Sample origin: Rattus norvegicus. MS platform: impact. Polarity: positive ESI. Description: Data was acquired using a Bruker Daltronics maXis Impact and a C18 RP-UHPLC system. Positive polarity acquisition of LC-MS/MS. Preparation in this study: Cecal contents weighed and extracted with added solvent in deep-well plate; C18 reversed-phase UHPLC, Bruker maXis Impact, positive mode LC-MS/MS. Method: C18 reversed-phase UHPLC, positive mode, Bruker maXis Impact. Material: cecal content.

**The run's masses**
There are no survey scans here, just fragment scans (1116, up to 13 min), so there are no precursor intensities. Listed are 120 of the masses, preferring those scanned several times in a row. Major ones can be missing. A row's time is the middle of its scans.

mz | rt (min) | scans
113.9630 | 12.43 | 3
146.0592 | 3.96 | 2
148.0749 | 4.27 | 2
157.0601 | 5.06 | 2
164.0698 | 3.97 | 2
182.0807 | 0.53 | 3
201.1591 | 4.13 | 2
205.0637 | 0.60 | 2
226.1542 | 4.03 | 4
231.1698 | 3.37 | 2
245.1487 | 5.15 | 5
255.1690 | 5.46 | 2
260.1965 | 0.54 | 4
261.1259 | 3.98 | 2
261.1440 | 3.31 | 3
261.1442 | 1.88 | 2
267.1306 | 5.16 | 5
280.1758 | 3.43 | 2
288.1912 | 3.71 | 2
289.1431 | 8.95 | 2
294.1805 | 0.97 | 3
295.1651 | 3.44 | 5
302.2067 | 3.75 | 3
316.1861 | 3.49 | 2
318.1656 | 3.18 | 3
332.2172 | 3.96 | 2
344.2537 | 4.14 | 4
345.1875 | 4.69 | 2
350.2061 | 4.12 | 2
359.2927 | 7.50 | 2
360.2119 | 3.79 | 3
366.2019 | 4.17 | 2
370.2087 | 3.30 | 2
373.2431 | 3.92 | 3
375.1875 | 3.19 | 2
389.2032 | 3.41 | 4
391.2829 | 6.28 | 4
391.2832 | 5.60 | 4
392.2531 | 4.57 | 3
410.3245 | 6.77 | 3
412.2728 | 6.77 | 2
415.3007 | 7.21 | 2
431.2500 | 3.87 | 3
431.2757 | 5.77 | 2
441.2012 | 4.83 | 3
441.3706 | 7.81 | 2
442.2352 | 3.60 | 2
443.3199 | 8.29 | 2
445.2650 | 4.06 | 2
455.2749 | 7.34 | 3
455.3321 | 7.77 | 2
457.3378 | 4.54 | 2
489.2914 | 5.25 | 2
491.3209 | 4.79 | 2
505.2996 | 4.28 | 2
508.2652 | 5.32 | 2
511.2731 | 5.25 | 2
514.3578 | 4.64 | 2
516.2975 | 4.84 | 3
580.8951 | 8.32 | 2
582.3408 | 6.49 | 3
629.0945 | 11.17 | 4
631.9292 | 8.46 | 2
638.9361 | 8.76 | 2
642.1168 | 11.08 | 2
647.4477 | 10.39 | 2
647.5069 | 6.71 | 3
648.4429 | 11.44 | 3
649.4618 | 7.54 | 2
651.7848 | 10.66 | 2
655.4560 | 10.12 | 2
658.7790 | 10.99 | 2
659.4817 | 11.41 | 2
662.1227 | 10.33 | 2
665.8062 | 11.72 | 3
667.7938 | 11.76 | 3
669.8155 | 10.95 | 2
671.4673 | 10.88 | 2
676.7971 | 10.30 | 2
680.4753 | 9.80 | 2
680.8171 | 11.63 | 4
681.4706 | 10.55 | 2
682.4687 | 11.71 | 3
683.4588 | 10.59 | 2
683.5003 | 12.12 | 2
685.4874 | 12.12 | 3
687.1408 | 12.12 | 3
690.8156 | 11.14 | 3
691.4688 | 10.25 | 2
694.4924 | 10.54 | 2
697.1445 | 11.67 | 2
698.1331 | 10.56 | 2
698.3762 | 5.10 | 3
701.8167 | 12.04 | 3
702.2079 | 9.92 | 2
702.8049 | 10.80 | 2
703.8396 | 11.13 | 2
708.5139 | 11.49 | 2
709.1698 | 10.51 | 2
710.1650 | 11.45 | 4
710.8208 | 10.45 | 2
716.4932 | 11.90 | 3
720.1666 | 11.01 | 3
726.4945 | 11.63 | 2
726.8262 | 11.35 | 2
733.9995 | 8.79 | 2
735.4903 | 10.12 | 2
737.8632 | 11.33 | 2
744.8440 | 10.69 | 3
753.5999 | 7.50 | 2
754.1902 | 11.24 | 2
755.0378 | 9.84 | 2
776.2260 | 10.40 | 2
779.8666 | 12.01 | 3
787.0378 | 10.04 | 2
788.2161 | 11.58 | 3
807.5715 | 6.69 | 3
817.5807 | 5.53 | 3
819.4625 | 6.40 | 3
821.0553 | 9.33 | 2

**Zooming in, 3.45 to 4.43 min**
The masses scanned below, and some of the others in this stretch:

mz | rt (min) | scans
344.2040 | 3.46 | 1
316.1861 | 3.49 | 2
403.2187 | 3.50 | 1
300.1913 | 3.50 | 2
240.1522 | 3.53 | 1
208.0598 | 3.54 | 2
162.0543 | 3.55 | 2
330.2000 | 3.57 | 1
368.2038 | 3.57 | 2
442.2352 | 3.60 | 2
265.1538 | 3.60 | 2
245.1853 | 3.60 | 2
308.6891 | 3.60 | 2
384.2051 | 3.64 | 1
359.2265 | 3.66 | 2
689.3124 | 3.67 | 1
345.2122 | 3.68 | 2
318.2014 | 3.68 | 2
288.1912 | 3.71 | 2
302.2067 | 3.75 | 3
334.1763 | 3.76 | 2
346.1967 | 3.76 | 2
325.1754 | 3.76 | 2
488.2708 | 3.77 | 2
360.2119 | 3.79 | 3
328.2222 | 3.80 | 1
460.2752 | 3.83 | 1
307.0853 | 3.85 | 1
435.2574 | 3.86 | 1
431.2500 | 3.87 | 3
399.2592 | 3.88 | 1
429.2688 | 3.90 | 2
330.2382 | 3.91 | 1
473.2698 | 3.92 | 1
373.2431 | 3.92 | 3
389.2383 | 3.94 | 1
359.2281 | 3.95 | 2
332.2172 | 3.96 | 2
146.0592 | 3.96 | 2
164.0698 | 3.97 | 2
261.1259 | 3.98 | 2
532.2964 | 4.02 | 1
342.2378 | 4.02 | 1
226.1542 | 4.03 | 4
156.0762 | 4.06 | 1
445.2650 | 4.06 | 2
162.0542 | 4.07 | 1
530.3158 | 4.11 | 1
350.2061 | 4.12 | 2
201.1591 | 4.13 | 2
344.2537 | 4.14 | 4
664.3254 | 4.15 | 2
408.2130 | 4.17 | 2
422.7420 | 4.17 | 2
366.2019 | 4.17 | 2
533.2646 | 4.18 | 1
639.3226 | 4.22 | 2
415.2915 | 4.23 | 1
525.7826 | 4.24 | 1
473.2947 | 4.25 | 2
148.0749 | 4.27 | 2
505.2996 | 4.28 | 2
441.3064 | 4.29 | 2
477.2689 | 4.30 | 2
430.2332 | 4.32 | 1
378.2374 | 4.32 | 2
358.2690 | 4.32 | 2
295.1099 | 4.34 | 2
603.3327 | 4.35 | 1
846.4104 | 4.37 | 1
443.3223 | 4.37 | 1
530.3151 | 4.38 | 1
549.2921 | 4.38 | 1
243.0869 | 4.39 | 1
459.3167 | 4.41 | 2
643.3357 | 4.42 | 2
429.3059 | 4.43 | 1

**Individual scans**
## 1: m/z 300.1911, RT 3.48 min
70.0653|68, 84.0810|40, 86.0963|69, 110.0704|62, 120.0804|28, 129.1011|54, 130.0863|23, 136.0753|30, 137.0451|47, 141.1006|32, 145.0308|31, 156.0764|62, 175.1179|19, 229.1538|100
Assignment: Ion C14H26N3O4+, likely [M+H]+ of C14H25N3O4; structure open. Confidence 0.97.
Peak formulas, by exact mass: m/z 70.0653 C4H8N+; m/z 84.0810 C5H10N+; m/z 86.0963 C5H12N+; m/z 110.0704 C5H8N3+; m/z 120.0804 C8H10N+; m/z 129.1011 C6H13N2O+; m/z 130.0863 C6H12NO2+; m/z 136.0753 C8H10NO+; m/z 141.1006 C7H13N2O+; m/z 156.0764 C6H10N3O2+; m/z 229.1538 C11H21N2O3+ (loss of C3H5NO)
Candidates for C14H25N3O4 [M+H]+, with the chance of each: Ala-Pro-Ile, CCC(C)C(NC(=O)C1CCCN1C(=O)C(C)N)C(=O)O 0.14; Ala-Pro-Leu, CC(C)CC(NC(=O)C1CCCN1C(=O)C(C)N)C(=O)O 0.05; none of these 0.81

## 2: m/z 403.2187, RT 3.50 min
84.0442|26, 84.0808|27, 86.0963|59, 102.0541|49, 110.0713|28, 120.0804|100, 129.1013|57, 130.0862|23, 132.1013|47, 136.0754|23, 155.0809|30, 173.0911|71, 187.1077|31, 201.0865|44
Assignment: Ion C17H31N4O7+, likely [M+H]+ of C17H30N4O7; structure open. Confidence 0.94.
Peak formulas, by exact mass: m/z 84.0442 C4H6NO+; m/z 84.0808 C5H10N+; m/z 86.0963 C5H12N+; m/z 102.0541 C4H8NO2+; m/z 110.0713 C5H8N3+; m/z 120.0804 C8H10N+; m/z 129.1013 C6H13N2O+; m/z 130.0862 C6H12NO2+; m/z 132.1013 C6H14NO2+; m/z 136.0754 C8H10NO+; m/z 155.0809 C7H11N2O2+; m/z 173.0911 C7H13N2O3+; m/z 187.1077 C8H15N2O3+; m/z 201.0865 C8H13N2O4+

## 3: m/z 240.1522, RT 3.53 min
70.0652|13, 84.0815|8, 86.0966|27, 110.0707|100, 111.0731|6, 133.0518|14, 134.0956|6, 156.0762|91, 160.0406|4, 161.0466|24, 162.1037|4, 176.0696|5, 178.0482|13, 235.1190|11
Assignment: Low-mass fragments fit 134.0956 C9H12N+, 86.0966 C5H12N+, 70.0652 C4H8N+. Possible markers: 86.0966 (leucine or isoleucine immonium). No formula scored well. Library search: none.

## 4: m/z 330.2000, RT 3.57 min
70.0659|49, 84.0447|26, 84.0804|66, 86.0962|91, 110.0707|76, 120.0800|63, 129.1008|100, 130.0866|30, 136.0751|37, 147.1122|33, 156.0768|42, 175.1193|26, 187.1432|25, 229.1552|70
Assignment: Ion C15H28N3O5+, likely [M+H]+ of C15H27N3O5; structure open. Confidence 0.96.
Peak formulas, by exact mass: m/z 84.0447 C4H6NO+; m/z 84.0804 C5H10N+; m/z 86.0962 C5H12N+; m/z 110.0707 C5H8N3+; m/z 120.0800 C8H10N+; m/z 129.1008 C6H13N2O+; m/z 130.0866 C6H12NO2+; m/z 136.0751 C8H10NO+; m/z 147.1122 C6H15N2O2+; m/z 156.0768 C6H10N3O2+; m/z 187.1432 C9H19N2O2+; m/z 229.1552 C14H19N3+•
Candidates for C15H27N3O5 [M+H]+, with the chance of each: Thr-Pro-Ile, CCC(C)C(NC(=O)C1CCCN1C(=O)C(N)C(C)O)C(=O)O 0.14; Thr-Pro-Leu, CC(C)CC(NC(=O)C1CCCN1C(=O)C(N)C(C)O)C(=O)O 0.07; none of these 0.79

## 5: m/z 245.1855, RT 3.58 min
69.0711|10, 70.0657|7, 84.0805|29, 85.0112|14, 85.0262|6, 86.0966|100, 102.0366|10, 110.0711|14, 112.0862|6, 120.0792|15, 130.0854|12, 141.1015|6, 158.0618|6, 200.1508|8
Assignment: Ion C12H25N2O3+, likely [M+H]+ of C12H24N2O3; structure open. Confidence 0.92. Likely class: Carboxylic acids and derivatives.
Peak formulas, by exact mass: m/z 70.0657 C4H8N+; m/z 84.0805 C5H10N+; m/z 86.0966 C5H12N+; m/z 130.0854 C6H12NO2+; m/z 141.1015 C7H13N2O+
Candidates for C12H24N2O3 [M+H]+, with the chance of each: H-Leu-Ile-OH, CCC(C)C(NC(=O)C(N)CC(C)C)C(=O)O 0.06; Isoleucylisoleucine, CCC(C)C(N)C(=O)NC(C(=O)O)C(C)CC 0.05; Leucylleucine, CC(C)CC(N)C(=O)NC(CC(C)C)C(=O)O 0.03; none of these 0.86

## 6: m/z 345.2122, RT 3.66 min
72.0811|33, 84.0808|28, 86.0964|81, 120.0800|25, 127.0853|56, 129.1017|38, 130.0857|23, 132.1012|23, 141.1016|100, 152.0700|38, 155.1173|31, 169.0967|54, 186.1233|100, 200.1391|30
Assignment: Ion C15H29N4O5+, likely [M+H]+ of C15H28N4O5; structure open. Confidence 0.99.
Peak formulas, by exact mass: m/z 72.0811 C4H10N+; m/z 84.0808 C5H10N+; m/z 86.0964 C5H12N+; m/z 120.0800 C8H10N+; m/z 127.0853 C6H11N2O+; m/z 129.1017 C6H13N2O+; m/z 130.0857 C6H12NO2+; m/z 132.1012 C6H14NO2+; m/z 141.1016 C7H13N2O+; m/z 152.0700 C8H10NO2+; m/z 155.1173 C8H15N2O+; m/z 169.0967 C8H13N2O2+; m/z 186.1233 C8H16N3O2+; m/z 200.1391 C9H18N3O2+
Candidates for C15H28N4O5 [M+H]+, with the chance of each: Asn-Val-Leu, CC(C)CC(NC(=O)C(NC(=O)C(N)CC(N)=O)C(C)C)C(=O)O 0.19; Asn-Val-Ile, CCC(C)C(NC(=O)C(NC(=O)C(N)CC(N)=O)C(C)C)C(=O)O 0.05; none of these 0.76

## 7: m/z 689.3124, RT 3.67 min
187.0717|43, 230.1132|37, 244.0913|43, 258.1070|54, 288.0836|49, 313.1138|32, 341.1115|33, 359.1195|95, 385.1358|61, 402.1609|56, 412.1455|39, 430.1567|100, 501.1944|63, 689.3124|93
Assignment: Formula C30H49N4O12P ([M+H]+), rings plus double bonds: 9. No structure assigned.
Peak formulas, by exact mass: m/z 187.0717 C5H16O5P+; m/z 244.0913 C9H14N3O5+; m/z 258.1070 C10H16N3O5+; m/z 430.1567 C14H29N3O10P+; m/z 689.3124 precursor

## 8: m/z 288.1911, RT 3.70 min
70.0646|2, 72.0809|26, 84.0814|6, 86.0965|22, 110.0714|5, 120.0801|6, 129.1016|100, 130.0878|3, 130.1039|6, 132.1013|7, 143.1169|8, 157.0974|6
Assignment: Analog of ValylIsoleucine (CCC(C)C(NC(=O)C(N)C(C)C)C(=O)O); mass difference +57.0215, +C2H3NO. Ion C13H26N3O4+, neutral C13H25N3O4. The link is tentative.
Peak formulas, by exact mass: m/z 70.0646 C4H8N+; m/z 72.0809 C4H10N+; m/z 84.0814 C5H10N+; m/z 86.0965 C5H12N+; m/z 129.1016 C6H13N2O+; m/z 132.1013 C6H14NO2+; m/z 143.1169 C7H15N2O+

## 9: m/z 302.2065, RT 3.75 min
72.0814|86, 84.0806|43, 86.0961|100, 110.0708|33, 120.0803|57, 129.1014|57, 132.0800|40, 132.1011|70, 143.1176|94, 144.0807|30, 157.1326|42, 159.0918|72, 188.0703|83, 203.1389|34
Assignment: Ion C14H28N3O4+, likely [M+H]+ of C14H27N3O4; structure open. This scan alone may not settle the call. Confidence 0.93.
Peak formulas, by exact mass: m/z 72.0814 C4H10N+; m/z 84.0806 C5H10N+; m/z 86.0961 C5H12N+; m/z 110.0708 C5H8N3+; m/z 120.0803 C8H10N+; m/z 129.1014 C6H13N2O+; m/z 132.0800 C9H10N+; m/z 132.1011 C6H14NO2+; m/z 143.1176 C7H15N2O+; m/z 144.0807 C10H10N+; m/z 157.1326 C8H17N2O+; m/z 159.0918 C10H11N2+; m/z 203.1389 C9H19N2O3+ (loss of C5H9NO)
Candidates for C14H27N3O4 [M+H]+, with the chance of each: Ala-Ile-Val, CCC(C)C(NC(=O)C(C)N)C(=O)NC(C(=O)O)C(C)C 0.07; Ala-Val-Ile, CCC(C)C(NC(=O)C(NC(=O)C(C)N)C(C)C)C(=O)O 0.06; none of these 0.87

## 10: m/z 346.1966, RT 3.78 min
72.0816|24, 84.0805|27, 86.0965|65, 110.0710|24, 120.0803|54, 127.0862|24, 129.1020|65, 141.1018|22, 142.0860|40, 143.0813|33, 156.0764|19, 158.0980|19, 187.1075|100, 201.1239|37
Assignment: [M+H]+ of C15H27N3O6; a weak lead is Leu-Asp-Val, CC(C)CC(N)C(=O)NC(CC(=O)O)C(=O)NC(C(=O)O)C(C)C or something close to it. Confidence 0.51.
Peak formulas, by exact mass: m/z 84.0805 C5H10N+; m/z 86.0965 C5H12N+; m/z 110.0710 C5H8N3+; m/z 120.0803 C8H10N+; m/z 127.0862 C6H11N2O+; m/z 129.1020 C6H13N2O+; m/z 141.1018 C7H13N2O+; m/z 142.0860 C7H12NO2+; m/z 143.0813 C6H11N2O2+; m/z 156.0764 C6H10N3O2+; m/z 187.1075 C8H15N2O3+; m/z 201.1239 C12H15N3+•

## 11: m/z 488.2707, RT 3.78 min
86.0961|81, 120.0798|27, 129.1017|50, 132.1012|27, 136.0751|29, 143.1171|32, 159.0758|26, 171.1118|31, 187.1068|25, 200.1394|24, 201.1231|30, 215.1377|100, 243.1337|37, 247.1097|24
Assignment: Best ion formula, uncertain: C21H38N5O8+. Confidence 0.69.
Peak formulas, by exact mass: m/z 86.0961 C5H12N+; m/z 120.0798 C8H10N+; m/z 129.1017 C6H13N2O+; m/z 132.1012 C6H14NO2+; m/z 136.0751 C8H10NO+; m/z 143.1171 C7H15N2O+; m/z 159.0758 C6H11N2O3+; m/z 171.1118 C8H15N2O2+; m/z 187.1068 C8H15N2O3+; m/z 200.1394 C9H18N3O2+; m/z 201.1231 C9H17N2O3+; m/z 215.1377 C10H19N2O3+; m/z 243.1337 C11H19N2O4+; m/z 247.1097 C18H15O+

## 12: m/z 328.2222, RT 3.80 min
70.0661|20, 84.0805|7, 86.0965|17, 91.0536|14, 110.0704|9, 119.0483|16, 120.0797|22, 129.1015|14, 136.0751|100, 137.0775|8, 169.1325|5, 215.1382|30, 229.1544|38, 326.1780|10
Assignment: Ion C16H30N3O4+, likely [M+H]+ of C16H29N3O4; structure open. Confidence 0.90.
Peak formulas, by exact mass: m/z 84.0805 C5H10N+; m/z 86.0965 C5H12N+; m/z 91.0536 C7H7+; m/z 110.0704 C5H8N3+; m/z 119.0483 C8H7O+; m/z 120.0797 C8H10N+; m/z 129.1015 C6H13N2O+; m/z 136.0751 C8H10NO+; m/z 169.1325 C9H17N2O+; m/z 215.1382 C10H19N2O3+; m/z 229.1544 C11H21N2O3+ (loss of C5H9NO)

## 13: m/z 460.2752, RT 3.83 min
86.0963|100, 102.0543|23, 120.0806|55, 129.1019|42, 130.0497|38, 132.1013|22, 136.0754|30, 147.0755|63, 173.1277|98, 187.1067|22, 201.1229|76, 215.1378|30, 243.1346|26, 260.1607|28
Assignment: Ion C20H38N5O7+, likely [M+H]+ of C20H37N5O7; structure open. Confidence 0.94.
Peak formulas, by exact mass: m/z 86.0963 C5H12N+; m/z 102.0543 C4H8NO2+; m/z 120.0806 C8H10N+; m/z 129.1019 C6H13N2O+; m/z 130.0497 C5H8NO3+; m/z 132.1013 C6H14NO2+; m/z 136.0754 C8H10NO+; m/z 147.0755 C5H11N2O3+; m/z 173.1277 C8H17N2O2+; m/z 187.1067 C8H15N2O3+; m/z 201.1229 C9H17N2O3+; m/z 215.1378 C10H19N2O3+; m/z 243.1346 C14H17N3O+•

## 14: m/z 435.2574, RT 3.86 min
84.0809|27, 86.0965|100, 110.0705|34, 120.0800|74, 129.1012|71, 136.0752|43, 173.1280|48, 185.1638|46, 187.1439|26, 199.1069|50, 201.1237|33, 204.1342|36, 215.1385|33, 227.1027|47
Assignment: Low-mass fragments fit 120.0800 C8H10N+, 110.0705 C5H8N3+, 86.0965 C5H12N+, 84.0809 C5H10N+. Possible markers: 120.0800 (phenylalanine immonium), 110.0705 (histidine immonium), 86.0965 (leucine or isoleucine immonium). No formula scored well. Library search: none.

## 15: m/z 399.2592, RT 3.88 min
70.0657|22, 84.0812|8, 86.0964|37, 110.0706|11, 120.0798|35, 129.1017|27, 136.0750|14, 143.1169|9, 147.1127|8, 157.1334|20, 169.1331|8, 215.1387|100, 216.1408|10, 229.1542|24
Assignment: Ion C19H35N4O5+, likely [M+H]+ of C19H34N4O5; structure open. Confidence 0.95. Likely class: Polypeptides.
Peak formulas, by exact mass: m/z 70.0657 C4H8N+; m/z 84.0812 C5H10N+; m/z 86.0964 C5H12N+; m/z 110.0706 C5H8N3+; m/z 120.0798 C8H10N+; m/z 129.1017 C6H13N2O+; m/z 136.0750 C8H10NO+; m/z 143.1169 C7H15N2O+; m/z 147.1127 C6H15N2O2+; m/z 157.1334 C8H17N2O+; m/z 169.1331 C9H17N2O+; m/z 215.1387 C10H19N2O3+; m/z 229.1542 C11H21N2O3+
Candidates for C19H34N4O5 [M+H]+, with the chance of each: CCC(C)C(NC(=O)C(C)N)C(=O)N1CCCC1C(=O)NC(C(=O)O)C(C)C (in silico) 0.07; CC(C)CC(NC(=O)C(C)N)C(=O)N1CCCC1C(=O)NC(C(=O)O)C(C)C (in silico) 0.06; CC(C)CC(N)C(=O)NC(C)C(=O)N1CCCC1C(=O)NC(C(=O)O)C(C)C (in silico) 0.03; none of these 0.84

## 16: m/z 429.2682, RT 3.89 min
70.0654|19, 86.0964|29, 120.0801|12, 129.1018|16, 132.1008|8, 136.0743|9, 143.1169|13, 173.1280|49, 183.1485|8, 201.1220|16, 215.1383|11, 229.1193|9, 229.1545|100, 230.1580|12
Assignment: Ion C20H37N4O6+, likely [M+H]+ of C20H36N4O6; structure open. Confidence 0.98.
Peak formulas, by exact mass: m/z 70.0654 C4H8N+; m/z 86.0964 C5H12N+; m/z 120.0801 C8H10N+; m/z 129.1018 C6H13N2O+; m/z 132.1008 C6H14NO2+; m/z 136.0743 C8H10NO+; m/z 143.1169 C7H15N2O+; m/z 173.1280 C8H17N2O2+; m/z 183.1485 C10H19N2O+; m/z 201.1220 C9H17N2O3+; m/z 215.1383 C10H19N2O3+; m/z 229.1545 C11H21N2O3+

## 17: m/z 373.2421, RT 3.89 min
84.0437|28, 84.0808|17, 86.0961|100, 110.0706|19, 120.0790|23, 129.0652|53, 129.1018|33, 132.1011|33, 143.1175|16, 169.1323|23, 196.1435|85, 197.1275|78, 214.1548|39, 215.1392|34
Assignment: Ion C17H33N4O5+, likely [M+H]+ of C17H32N4O5; structure open. Confidence 0.99.
Peak formulas, by exact mass: m/z 84.0437 C4H6NO+; m/z 84.0808 C5H10N+; m/z 86.0961 C5H12N+; m/z 110.0706 C5H8N3+; m/z 129.0652 C5H9N2O2+; m/z 129.1018 C6H13N2O+; m/z 132.1011 C6H14NO2+; m/z 143.1175 C7H15N2O+; m/z 169.1323 C9H17N2O+; m/z 196.1435 C10H18N3O+; m/z 197.1275 C10H17N2O2+; m/z 214.1548 C10H20N3O2+; m/z 215.1392 C10H19N2O3+

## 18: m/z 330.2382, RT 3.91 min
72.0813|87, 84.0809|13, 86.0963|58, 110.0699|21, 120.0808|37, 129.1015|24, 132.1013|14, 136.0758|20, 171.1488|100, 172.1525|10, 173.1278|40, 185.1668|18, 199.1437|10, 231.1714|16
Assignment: Ion C16H32N3O4+, likely [M+H]+ of C16H31N3O4; structure open. Confidence 0.97.
Peak formulas, by exact mass: m/z 72.0813 C4H10N+; m/z 84.0809 C5H10N+; m/z 86.0963 C5H12N+; m/z 110.0699 C5H8N3+; m/z 120.0808 C8H10N+; m/z 129.1015 C6H13N2O+; m/z 132.1013 C6H14NO2+; m/z 136.0758 C8H10NO+; m/z 171.1488 C9H19N2O+; m/z 173.1278 C8H17N2O2+; m/z 199.1437 C10H19N2O2+; m/z 231.1714 C14H21N3+•

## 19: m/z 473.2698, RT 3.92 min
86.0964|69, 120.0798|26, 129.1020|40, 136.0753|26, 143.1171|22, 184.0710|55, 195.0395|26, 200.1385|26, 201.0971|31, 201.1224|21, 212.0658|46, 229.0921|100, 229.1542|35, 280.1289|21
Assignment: Low-mass fragments fit 129.1020 C6H13N2O+, 120.0798 C8H10N+, 86.0964 C5H12N+. Possible markers: 120.0798 (phenylalanine immonium). No formula scored well. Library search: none.

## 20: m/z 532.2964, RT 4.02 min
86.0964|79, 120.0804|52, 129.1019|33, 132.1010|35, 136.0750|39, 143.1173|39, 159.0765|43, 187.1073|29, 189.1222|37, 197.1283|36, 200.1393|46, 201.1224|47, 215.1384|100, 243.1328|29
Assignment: Low-mass fragments fit 129.1019 C6H13N2O+, 120.0804 C8H10N+, 86.0964 C5H12N+. Possible markers: 120.0804 (phenylalanine immonium), 86.0964 (leucine or isoleucine immonium). No formula scored well. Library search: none.

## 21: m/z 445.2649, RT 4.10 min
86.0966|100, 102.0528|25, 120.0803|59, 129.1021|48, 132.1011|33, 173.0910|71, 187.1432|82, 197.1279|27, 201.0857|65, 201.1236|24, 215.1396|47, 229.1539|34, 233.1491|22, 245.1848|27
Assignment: Ion C20H37N4O7+, likely [M+H]+ of C20H36N4O7; structure open. Confidence 0.89.
Peak formulas, by exact mass: m/z 86.0966 C5H12N+; m/z 120.0803 C8H10N+; m/z 129.1021 C6H13N2O+; m/z 132.1011 C6H14NO2+; m/z 173.0910 C7H13N2O3+; m/z 187.1432 C9H19N2O2+; m/z 197.1279 C10H17N2O2+; m/z 201.0857 C8H13N2O4+; m/z 201.1236 C9H17N2O3+; m/z 215.1396 C13H17N3+•; m/z 229.1539 C11H21N2O3+; m/z 233.1491 C10H21N2O4+; m/z 245.1848 C12H25N2O3+

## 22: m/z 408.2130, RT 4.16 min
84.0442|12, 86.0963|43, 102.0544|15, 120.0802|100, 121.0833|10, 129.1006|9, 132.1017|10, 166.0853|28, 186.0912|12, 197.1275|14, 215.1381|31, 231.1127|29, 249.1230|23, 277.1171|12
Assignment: Ion C20H30N3O6+, likely [M+H]+ of C20H29N3O6; structure open. Confidence 0.98. Likely class: Polypeptides.
Peak formulas, by exact mass: m/z 84.0442 C4H6NO+; m/z 86.0963 C5H12N+; m/z 102.0544 C4H8NO2+; m/z 120.0802 C8H10N+; m/z 129.1006 C6H13N2O+; m/z 132.1017 C6H14NO2+; m/z 166.0853 C9H12NO2+; m/z 186.0912 C12H12NO+; m/z 197.1275 C10H17N2O2+; m/z 215.1381 C10H19N2O3+; m/z 231.1127 C13H15N2O2+; m/z 249.1230 C13H17N2O3+; m/z 277.1171 C14H17N2O4+
Candidates for C20H29N3O6 [M+H]+, with the chance of each: Glu-Phe-Ile, CCC(C)C(NC(=O)C(Cc1ccccc1)NC(=O)C(N)CCC(=O)O)C(=O)O 0.10; Glu-Ile-Phe, CCC(C)C(NC(=O)C(N)CCC(=O)O)C(=O)NC(Cc1ccccc1)C(=O)O 0.07; none of these 0.83

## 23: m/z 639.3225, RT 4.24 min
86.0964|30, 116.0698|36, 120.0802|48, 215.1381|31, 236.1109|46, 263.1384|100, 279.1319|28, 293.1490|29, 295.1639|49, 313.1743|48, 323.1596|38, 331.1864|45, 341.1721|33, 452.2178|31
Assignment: Ion C30H47N4O11+, likely [M+H]+ of C30H46N4O11; structure open. Confidence 0.78.
Peak formulas, by exact mass: m/z 86.0964 C5H12N+; m/z 116.0698 C5H10NO2+; m/z 120.0802 C8H10N+; m/z 215.1381 C10H19N2O3+; m/z 236.1109 C9H18NO6+; m/z 263.1384 C14H19N2O3+; m/z 279.1319 C14H19N2O4+; m/z 293.1490 C15H21N2O4+; m/z 295.1639 C15H23N2O4+; m/z 313.1743 C15H25N2O5+; m/z 323.1596 C16H23N2O5+; m/z 331.1864 C15H27N2O6+; m/z 341.1721 C21H25O4+; m/z 452.2178 C27H32O6+•
Candidates for C30H46N4O11 [M+H]+, with the chance of each: CC(C)CC(NC(=O)C(NCC(=O)C(O)C(O)C(O)CO)C(C)O)C(=O)NC(Cc1ccccc1)C(=O)N1CCCC1C(=O)O (in silico) 0.09; CCC(C)C(NC(=O)C(NCC(=O)C(O)C(O)C(O)CO)C(C)O)C(=O)NC(Cc1ccccc1)C(=O)N1CCCC1C(=O)O (in silico) 0.09; none of these 0.82

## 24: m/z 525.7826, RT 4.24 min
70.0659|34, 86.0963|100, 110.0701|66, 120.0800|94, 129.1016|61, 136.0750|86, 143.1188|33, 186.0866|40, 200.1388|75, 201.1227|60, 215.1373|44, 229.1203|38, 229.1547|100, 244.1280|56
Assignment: Low-mass fragments fit 120.0800 C8H10N+, 110.0701 C5H8N3+, 86.0963 C5H12N+. Possible markers: 120.0800 (phenylalanine immonium), 110.0701 (histidine immonium), 86.0963 (leucine or isoleucine immonium). No formula scored well. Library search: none.

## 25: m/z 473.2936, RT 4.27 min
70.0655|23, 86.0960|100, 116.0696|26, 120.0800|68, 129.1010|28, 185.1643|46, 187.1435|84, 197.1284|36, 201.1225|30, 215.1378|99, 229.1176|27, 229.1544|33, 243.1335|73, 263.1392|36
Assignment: Ion C22H41N4O7+, likely [M+H]+ of C22H40N4O7; structure open. This scan alone may not settle the call. Confidence 0.89.
Peak formulas, by exact mass: m/z 70.0655 C4H8N+; m/z 86.0960 C5H12N+; m/z 116.0696 C5H10NO2+; m/z 120.0800 C8H10N+; m/z 129.1010 C6H13N2O+; m/z 185.1643 C10H21N2O+; m/z 187.1435 C9H19N2O2+; m/z 197.1284 C10H17N2O2+; m/z 201.1225 C9H17N2O3+; m/z 215.1378 C10H19N2O3+; m/z 229.1176 C10H17N2O4+; m/z 229.1544 C11H21N2O3+; m/z 243.1335 C11H19N2O4+

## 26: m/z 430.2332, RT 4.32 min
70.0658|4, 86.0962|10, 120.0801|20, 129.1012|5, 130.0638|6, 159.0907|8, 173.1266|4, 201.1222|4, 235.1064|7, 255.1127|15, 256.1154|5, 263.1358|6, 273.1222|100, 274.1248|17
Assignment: Best ion formula, uncertain: C23H32N3O5+. Confidence 0.84.
Peak formulas, by exact mass: m/z 70.0658 C4H8N+; m/z 86.0962 C5H12N+; m/z 120.0801 C8H10N+; m/z 129.1012 C6H13N2O+; m/z 130.0638 C9H8N+; m/z 159.0907 C10H11N2+; m/z 173.1266 C8H17N2O2+; m/z 201.1222 C9H17N2O3+; m/z 235.1064 C12H15N2O3+; m/z 255.1127 C15H15N2O2+; m/z 273.1222 C15H17N2O3+

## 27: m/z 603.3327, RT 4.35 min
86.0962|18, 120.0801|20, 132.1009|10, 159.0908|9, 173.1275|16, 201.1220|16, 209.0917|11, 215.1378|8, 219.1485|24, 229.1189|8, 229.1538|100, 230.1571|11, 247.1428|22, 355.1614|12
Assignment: Low-mass fragments fit 159.0908 C10H11N2+, 120.0801 C8H10N+, 86.0962 C5H12N+. Possible markers: 120.0801 (phenylalanine immonium), 86.0962 (leucine or isoleucine immonium). No formula scored well. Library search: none.

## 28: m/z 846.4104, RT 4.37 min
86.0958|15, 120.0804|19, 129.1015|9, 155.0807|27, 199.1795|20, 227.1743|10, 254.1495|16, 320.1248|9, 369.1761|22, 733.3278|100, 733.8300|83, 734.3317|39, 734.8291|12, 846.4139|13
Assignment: Low-mass fragments fit 120.0804 C8H10N+, 86.0958 C5H12N+. Possible markers: 120.0804 (phenylalanine immonium), 86.0958 (leucine or isoleucine immonium). No formula scored well. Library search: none.

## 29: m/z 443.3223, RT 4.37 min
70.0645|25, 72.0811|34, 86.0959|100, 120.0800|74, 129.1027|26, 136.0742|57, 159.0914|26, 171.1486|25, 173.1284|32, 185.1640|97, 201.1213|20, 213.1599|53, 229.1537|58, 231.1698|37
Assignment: Best ion formula, uncertain: C22H43N4O5+. Confidence 0.69.
Peak formulas, by exact mass: m/z 70.0645 C4H8N+; m/z 72.0811 C4H10N+; m/z 86.0959 C5H12N+; m/z 120.0800 C8H10N+; m/z 136.0742 C8H10NO+; m/z 159.0914 C10H11N2+; m/z 171.1486 C9H19N2O+; m/z 173.1284 C8H17N2O2+; m/z 185.1640 C10H21N2O+; m/z 201.1213 C9H17N2O3+; m/z 213.1599 C11H21N2O2+; m/z 229.1537 C11H21N2O3+; m/z 231.1698 C11H23N2O3+

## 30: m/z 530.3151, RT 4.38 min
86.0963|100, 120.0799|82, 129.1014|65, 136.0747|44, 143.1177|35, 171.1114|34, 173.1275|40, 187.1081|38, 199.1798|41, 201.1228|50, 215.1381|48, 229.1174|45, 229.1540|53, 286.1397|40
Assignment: Low-mass fragments fit 143.1177 C7H15N2O+, 120.0799 C8H10N+, 86.0963 C5H12N+. Possible markers: 120.0799 (phenylalanine immonium), 86.0963 (leucine or isoleucine immonium). No formula scored well. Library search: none.

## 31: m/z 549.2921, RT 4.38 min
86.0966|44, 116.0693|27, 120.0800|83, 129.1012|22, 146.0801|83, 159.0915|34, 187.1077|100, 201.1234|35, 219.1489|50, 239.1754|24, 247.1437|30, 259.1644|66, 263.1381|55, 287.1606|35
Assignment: Low-mass fragments fit 146.0801 C6H12NO3+, 120.0800 C8H10N+, 116.0693 C5H10NO2+, 86.0966 C5H12N+. Possible markers: 120.0800 (phenylalanine immonium), 86.0966 (leucine or isoleucine immonium). No formula scored well. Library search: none.

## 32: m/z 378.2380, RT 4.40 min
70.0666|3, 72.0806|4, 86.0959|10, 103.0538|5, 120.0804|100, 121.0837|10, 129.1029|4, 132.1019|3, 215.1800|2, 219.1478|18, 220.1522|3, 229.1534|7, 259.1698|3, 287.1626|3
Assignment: Ion C20H32N3O4+, likely [M+H]+ of C20H31N3O4; structure open. Confidence 0.96.
Peak formulas, by exact mass: m/z 72.0806 C4H10N+; m/z 86.0959 C5H12N+; m/z 103.0538 C8H7+; m/z 120.0804 C8H10N+; m/z 219.1478 C13H19N2O+; m/z 229.1534 C11H21N2O3+
Candidates for C20H31N3O4 [M+H]+, with the chance of each: Phe-Val-Ile, CCC(C)C(NC(=O)C(NC(=O)C(N)Cc1ccccc1)C(C)C)C(=O)O 0.05; Phe-Leu-Val, CC(C)CC(NC(=O)C(N)Cc1ccccc1)C(=O)NC(C(=O)O)C(C)C 0.05; Phe-Ile-Val, CCC(C)C(NC(=O)C(N)Cc1ccccc1)C(=O)NC(C(=O)O)C(C)C 0.04; none of these 0.86

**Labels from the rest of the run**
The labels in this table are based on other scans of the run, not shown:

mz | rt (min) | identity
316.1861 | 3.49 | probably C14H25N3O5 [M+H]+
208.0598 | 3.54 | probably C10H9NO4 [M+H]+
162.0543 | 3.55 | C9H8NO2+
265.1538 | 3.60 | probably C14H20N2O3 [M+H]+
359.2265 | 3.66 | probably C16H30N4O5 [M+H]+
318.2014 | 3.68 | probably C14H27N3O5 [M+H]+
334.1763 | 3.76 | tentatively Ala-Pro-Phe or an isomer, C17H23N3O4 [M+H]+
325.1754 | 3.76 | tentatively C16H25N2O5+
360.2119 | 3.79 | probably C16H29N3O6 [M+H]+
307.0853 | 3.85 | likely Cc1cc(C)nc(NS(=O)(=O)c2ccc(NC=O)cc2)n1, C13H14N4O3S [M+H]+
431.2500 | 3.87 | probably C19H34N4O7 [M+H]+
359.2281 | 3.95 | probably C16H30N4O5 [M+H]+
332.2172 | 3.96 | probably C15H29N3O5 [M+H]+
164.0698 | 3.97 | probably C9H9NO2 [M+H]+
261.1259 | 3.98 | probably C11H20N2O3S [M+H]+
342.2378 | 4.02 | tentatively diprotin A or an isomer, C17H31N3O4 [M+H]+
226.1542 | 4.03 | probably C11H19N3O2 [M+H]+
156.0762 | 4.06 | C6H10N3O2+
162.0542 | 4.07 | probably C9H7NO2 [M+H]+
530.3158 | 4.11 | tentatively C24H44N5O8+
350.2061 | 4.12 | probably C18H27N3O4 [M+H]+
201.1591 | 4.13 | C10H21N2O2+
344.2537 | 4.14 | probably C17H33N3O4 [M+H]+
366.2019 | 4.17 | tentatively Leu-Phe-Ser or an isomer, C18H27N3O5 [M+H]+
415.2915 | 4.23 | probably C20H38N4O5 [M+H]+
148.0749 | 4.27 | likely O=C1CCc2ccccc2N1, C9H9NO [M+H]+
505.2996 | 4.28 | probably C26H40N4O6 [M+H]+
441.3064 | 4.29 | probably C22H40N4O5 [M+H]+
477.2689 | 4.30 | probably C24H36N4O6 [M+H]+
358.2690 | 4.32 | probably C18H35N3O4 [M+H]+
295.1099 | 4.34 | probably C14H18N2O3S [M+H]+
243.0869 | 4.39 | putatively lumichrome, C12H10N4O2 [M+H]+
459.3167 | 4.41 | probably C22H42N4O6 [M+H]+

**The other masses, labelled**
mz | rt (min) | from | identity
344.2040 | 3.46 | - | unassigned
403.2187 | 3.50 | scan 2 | probably C17H30N4O7 [M+H]+
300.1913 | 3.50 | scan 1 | probably C14H25N3O4 [M+H]+
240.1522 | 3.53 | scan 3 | unassigned
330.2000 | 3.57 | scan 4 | probably C15H27N3O5 [M+H]+
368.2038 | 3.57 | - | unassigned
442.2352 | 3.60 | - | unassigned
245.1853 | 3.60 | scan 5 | probably C12H24N2O3 [M+H]+
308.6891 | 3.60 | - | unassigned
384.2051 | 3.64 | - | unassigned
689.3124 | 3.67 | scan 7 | probably C30H49N4O12P [M+H]+
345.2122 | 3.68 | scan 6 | probably C15H28N4O5 [M+H]+
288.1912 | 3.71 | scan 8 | C13H26N3O4+
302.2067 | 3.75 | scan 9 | probably C14H27N3O4 [M+H]+
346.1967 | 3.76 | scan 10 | tentatively Leu-Asp-Val or an isomer, C15H27N3O6 [M+H]+
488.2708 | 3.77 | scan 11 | tentatively C21H38N5O8+
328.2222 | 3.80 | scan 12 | probably C16H29N3O4 [M+H]+
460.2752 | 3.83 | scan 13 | probably C20H37N5O7 [M+H]+
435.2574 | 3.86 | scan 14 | unassigned
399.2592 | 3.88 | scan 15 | probably C19H34N4O5 [M+H]+
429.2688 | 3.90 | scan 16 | probably C20H36N4O6 [M+H]+
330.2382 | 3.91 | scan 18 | probably C16H31N3O4 [M+H]+
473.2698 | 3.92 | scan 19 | unassigned
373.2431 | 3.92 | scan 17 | probably C17H32N4O5 [M+H]+
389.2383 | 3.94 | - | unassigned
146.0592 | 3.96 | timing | probably [M+H-H2O]+ of the molecule that gives 164.0698 (C9H9NO2)
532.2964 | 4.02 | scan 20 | unassigned
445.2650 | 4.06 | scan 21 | probably C20H36N4O7 [M+H]+
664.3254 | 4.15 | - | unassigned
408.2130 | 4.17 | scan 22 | probably C20H29N3O6 [M+H]+
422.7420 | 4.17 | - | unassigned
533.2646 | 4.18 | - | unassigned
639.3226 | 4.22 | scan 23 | probably C30H46N4O11 [M+H]+
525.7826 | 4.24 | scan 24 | unassigned
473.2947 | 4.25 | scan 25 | probably C22H40N4O7 [M+H]+
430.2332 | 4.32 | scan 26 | tentatively C23H32N3O5+
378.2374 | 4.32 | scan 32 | probably C20H31N3O4 [M+H]+
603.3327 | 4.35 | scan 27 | unassigned
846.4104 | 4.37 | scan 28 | unassigned
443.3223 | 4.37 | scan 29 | tentatively C22H43N4O5+
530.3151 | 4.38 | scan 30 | unassigned
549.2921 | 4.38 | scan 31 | unassigned
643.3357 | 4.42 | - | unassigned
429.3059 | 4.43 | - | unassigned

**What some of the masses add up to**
- At 3.97 min, 2 masses probably come from one molecule, C9H9NO2: 164.0698 [M+H]+ and 146.0592 [M+H-H2O]+.